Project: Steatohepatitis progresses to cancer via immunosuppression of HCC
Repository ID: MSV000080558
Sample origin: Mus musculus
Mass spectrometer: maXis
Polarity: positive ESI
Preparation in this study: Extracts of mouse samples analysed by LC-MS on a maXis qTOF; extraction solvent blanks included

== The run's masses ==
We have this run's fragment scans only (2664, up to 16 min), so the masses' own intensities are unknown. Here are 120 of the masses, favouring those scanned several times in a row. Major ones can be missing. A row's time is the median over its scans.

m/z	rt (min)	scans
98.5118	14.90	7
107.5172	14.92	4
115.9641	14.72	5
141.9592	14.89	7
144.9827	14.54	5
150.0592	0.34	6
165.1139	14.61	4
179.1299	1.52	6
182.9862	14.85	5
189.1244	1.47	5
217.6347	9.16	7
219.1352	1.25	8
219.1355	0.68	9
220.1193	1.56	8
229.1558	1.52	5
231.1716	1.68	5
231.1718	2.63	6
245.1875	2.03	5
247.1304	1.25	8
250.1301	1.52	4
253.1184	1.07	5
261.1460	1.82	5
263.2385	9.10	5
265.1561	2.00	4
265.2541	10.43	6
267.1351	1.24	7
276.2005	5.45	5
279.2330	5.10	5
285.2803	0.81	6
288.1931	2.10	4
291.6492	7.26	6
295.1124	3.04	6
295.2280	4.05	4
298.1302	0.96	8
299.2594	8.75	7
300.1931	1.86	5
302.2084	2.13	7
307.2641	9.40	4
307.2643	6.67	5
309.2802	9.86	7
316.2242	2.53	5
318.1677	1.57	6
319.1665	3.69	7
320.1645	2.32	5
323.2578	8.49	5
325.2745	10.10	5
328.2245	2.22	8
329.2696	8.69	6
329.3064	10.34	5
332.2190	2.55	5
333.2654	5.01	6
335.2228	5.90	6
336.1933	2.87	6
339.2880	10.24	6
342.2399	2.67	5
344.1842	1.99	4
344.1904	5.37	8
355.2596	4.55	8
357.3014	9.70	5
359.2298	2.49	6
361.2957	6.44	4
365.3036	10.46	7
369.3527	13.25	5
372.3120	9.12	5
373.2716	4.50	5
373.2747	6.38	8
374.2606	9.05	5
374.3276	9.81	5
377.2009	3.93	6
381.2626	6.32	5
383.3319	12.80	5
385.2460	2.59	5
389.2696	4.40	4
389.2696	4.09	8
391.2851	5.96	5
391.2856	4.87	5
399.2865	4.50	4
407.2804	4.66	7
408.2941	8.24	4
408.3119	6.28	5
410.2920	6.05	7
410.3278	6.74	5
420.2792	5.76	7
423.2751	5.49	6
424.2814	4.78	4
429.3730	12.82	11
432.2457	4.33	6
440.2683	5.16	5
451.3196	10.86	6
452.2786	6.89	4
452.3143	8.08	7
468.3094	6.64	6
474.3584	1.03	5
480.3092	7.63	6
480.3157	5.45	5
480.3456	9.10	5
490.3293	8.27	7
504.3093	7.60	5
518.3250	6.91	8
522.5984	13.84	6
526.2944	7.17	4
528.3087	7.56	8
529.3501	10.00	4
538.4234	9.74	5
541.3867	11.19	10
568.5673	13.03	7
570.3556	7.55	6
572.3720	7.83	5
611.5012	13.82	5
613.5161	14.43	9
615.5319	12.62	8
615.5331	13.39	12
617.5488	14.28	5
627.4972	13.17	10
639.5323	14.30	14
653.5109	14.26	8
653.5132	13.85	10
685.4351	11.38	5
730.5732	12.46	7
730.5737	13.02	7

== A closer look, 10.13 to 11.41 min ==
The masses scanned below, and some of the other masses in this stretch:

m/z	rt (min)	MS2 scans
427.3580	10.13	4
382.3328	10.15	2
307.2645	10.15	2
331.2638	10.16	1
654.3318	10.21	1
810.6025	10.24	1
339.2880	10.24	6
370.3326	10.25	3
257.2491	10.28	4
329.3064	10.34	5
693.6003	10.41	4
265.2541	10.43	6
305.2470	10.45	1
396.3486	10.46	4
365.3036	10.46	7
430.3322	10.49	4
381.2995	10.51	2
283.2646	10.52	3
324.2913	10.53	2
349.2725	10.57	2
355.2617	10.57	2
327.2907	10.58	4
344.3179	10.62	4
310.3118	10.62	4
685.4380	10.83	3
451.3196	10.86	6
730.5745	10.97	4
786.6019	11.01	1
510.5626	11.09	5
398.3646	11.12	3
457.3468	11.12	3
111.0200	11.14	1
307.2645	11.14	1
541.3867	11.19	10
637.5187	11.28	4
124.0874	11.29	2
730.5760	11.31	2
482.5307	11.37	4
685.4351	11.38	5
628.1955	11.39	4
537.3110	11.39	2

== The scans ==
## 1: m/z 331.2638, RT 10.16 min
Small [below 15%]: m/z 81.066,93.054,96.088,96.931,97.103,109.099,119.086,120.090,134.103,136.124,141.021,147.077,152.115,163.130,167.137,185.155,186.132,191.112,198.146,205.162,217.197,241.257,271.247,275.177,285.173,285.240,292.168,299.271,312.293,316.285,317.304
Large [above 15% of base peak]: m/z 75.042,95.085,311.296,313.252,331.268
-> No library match. No formula scored well. Mass differences fit H2O to 313.252. Low-mass fragments fit 119.086 C9H11+, 93.054 C3H9O3+.

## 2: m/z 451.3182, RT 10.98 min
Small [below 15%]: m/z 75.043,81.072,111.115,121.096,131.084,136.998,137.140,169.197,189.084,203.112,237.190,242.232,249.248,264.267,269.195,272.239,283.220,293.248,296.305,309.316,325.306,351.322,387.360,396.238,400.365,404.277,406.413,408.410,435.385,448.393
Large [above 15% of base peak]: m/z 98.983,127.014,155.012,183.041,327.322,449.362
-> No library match. No formula scored well. Low-mass fragments fit 169.197 C12H25+, 121.096 C4H13N2O2+, 75.043 C3H7O2+.

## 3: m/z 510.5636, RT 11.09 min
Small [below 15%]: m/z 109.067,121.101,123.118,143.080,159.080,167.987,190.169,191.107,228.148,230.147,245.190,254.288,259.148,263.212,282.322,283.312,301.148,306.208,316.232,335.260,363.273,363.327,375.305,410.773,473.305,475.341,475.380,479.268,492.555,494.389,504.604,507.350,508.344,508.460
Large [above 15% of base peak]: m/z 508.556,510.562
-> Tentative composition C34H72NO+. This scan alone may not settle the call.

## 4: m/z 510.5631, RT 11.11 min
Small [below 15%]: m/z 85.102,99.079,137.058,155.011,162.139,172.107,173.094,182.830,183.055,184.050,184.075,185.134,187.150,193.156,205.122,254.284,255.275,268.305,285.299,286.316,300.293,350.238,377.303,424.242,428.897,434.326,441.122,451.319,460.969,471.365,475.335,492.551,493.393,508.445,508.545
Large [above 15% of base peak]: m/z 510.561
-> Tentative composition C34H72NO+.

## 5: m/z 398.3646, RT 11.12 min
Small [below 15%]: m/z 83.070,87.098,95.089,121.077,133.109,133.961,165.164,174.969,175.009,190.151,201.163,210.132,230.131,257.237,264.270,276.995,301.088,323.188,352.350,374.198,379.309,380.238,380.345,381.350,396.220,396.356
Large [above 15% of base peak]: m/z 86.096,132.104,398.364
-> Tentatively 4-methyl-2-(octadecanoylamino)pentanoic acid, CCCCCCCCCCCCCCCCCC(=O)NC(CC(C)C)C(=O)O or a related isomer (C24H47NO3, [M+H]+). (p = 0.58).
Ranked candidates for C24H47NO3 [M+H]+:
- 22% 4-methyl-2-(octadecanoylamino)pentanoic acid, CCCCCCCCCCCCCCCCCC(=O)NC(CC(C)C)C(=O)O
- 10% 2-(octadecanoylamino)hexanoic acid, CCCCCCCCCCCCCCCCCC(=O)NC(CCCC)C(=O)O
- 68% other

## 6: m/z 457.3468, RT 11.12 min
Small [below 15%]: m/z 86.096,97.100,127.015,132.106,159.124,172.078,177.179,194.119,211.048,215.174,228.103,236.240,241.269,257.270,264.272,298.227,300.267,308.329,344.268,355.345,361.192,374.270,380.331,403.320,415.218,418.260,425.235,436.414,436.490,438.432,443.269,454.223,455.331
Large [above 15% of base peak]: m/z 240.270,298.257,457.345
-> C25H49N2O3S+; most likely C25H48N2O3S as [M+H]+. No structure assigned. (p = 0.90) Class: Carboxylic acids and derivatives. This scan alone may not settle the call.

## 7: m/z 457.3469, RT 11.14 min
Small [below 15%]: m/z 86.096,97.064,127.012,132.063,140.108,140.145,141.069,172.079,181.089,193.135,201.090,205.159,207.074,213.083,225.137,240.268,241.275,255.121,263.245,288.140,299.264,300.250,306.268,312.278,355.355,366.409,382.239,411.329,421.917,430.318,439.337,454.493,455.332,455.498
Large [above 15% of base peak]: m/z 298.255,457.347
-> C25H49N2O3S+; most likely C25H48N2O3S as [M+H]+. No structure assigned. This scan alone may not settle the call. (p = 0.90)

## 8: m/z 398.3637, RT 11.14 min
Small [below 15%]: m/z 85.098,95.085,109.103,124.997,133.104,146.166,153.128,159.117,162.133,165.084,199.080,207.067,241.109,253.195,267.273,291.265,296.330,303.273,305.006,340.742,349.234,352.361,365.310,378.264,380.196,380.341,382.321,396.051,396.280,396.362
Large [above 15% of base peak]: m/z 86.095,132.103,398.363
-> Tentatively 4-methyl-2-(octadecanoylamino)pentanoic acid, CCCCCCCCCCCCCCCCCC(=O)NC(CC(C)C)C(=O)O or a related isomer (C24H47NO3, [M+H]+).

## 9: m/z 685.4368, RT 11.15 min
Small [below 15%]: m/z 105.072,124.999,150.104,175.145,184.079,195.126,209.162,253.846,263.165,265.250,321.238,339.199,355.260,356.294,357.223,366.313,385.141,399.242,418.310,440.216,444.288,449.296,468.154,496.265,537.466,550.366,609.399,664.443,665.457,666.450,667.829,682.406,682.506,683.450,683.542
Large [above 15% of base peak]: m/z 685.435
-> Tentative composition C42H63NaO4P+. This ion alone may not settle the call.

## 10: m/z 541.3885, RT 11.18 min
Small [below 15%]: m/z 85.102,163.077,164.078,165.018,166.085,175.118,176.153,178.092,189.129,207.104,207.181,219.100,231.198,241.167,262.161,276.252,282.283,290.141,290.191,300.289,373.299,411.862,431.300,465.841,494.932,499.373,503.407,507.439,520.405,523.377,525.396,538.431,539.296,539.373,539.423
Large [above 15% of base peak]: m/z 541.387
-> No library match. No formula scored well. Mass differences fit H2O to 523.377. Low-mass fragments fit 85.102 C6H13+.

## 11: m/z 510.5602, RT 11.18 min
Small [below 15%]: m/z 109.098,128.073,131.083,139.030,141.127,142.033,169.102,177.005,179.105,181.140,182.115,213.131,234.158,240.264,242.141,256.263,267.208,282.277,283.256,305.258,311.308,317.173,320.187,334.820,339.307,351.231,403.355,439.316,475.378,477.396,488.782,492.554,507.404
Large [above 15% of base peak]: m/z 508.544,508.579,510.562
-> Tentative composition C34H72NO+. This scan alone may not settle the call.

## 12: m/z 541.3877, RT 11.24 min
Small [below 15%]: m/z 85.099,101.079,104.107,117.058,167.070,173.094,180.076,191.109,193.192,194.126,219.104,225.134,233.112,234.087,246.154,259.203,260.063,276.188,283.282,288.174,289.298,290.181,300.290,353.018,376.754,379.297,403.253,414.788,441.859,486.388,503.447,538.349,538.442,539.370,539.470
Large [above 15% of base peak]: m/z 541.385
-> Tentative composition C32H54NaO5+. This ion alone may not settle the call.

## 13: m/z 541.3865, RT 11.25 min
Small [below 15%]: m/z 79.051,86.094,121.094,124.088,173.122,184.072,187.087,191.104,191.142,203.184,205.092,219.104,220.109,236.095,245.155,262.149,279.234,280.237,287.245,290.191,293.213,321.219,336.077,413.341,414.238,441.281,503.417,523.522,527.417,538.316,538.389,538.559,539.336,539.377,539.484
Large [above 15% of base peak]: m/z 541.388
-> Tentative composition C32H54NaO5+. This ion alone may not settle the call.

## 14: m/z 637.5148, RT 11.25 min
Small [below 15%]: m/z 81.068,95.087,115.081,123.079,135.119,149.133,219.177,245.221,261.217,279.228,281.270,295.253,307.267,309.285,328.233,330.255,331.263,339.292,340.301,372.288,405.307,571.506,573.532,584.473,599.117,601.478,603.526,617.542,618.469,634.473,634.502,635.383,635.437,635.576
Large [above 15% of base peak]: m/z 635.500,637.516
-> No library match. No formula scored well. Mass differences fit H2S to 603.526. Low-mass fragments fit 149.133 C11H17+, 95.087 C7H11+.

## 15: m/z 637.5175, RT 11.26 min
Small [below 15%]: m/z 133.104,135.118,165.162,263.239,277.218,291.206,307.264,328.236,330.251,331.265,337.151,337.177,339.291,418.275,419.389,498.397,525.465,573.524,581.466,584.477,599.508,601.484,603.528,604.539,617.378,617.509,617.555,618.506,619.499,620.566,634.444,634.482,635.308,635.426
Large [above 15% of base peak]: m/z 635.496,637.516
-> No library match. No formula scored well. Mass differences fit HF to 617.509, H2S to 603.528. Low-mass fragments fit 135.118 C10H15+.

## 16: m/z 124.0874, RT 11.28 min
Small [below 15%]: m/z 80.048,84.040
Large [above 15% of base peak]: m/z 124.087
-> C6H10N3+; most likely C6H9N3 as [M+H]+. No structure assigned. (p = 0.87).
Ranked candidates for C6H9N3 [M+H]+:
- 14% benzene-1,3,5-triamine, Nc1cc(N)cc(N)c1
- 4% benzene-1,2,4-triamine, Nc1ccc(N)c(N)c1
- 3% 2-amino-4,6-dimethylpyrimidine, Cc1cc(C)nc(N)n1
- 79% other

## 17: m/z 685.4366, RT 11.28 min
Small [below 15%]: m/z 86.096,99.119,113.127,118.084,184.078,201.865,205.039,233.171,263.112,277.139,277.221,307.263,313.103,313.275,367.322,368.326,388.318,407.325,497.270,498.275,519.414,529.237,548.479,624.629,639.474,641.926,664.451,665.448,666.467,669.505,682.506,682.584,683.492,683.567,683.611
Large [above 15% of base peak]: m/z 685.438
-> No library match. No formula scored well. Low-mass fragments fit 99.119 C7H15+, 86.096 C5H12N+.

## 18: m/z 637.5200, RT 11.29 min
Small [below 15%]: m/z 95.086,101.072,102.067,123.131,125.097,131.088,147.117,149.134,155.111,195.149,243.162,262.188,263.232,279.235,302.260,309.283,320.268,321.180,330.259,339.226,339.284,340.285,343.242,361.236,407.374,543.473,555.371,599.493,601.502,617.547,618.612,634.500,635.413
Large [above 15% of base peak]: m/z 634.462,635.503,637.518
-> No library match. No formula scored well. Mass differences fit 2 H2O to 601.502. Low-mass fragments fit 149.134 C11H17+, 101.072 C4H9N2O+, 95.086 C7H11+.

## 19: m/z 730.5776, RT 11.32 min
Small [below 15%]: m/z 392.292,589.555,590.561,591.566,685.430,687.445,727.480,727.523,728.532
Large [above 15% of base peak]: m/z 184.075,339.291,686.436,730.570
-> Ion formula C41H81NO7P+; adduct and structure open. (p = 0.91)

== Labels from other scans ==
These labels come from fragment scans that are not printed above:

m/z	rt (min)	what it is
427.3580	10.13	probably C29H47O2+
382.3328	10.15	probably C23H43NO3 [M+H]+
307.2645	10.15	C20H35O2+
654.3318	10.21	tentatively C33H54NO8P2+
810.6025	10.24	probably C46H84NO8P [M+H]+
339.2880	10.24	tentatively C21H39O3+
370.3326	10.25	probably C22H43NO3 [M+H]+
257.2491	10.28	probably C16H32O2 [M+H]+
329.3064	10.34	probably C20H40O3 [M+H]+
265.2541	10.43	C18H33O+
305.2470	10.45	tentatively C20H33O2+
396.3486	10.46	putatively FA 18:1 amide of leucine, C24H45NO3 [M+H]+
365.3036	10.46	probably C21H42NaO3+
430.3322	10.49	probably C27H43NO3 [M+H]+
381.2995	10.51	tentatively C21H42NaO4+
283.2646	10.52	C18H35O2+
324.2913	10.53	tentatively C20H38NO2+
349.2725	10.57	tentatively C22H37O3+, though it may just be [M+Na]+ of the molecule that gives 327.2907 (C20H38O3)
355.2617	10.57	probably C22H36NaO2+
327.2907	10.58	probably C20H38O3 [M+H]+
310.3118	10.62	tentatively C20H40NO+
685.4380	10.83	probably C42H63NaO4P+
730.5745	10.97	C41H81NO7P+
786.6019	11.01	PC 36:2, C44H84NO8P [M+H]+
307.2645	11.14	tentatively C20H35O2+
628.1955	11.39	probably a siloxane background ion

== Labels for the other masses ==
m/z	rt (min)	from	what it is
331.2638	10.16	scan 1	not assigned
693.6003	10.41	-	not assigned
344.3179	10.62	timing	probably [M+NH4]+ of the molecule that gives 327.2907 (C20H38O3)
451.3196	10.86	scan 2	not assigned
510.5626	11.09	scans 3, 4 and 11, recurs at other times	tentatively C34H72NO+ (perhaps background, or a peak's tail)
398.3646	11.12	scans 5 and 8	tentatively 4-methyl-2-(octadecanoylamino)pentanoic acid or an isomer, C24H47NO3 [M+H]+
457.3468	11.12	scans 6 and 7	probably C25H48N2O3S [M+H]+
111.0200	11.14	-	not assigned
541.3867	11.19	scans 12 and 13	tentatively C32H54NaO5+
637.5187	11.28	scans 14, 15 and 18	not assigned
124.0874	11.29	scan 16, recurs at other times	probably C6H9N3 [M+H]+ (perhaps background, or a peak's tail)
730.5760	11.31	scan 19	C41H81NO7P+
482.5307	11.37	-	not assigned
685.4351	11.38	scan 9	tentatively C42H63NaO4P+
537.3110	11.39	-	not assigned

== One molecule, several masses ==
- At 10.58 min, 2 masses probably come from one molecule, C20H38O3: 327.2907 [M+H]+ and 344.3179 [M+NH4]+.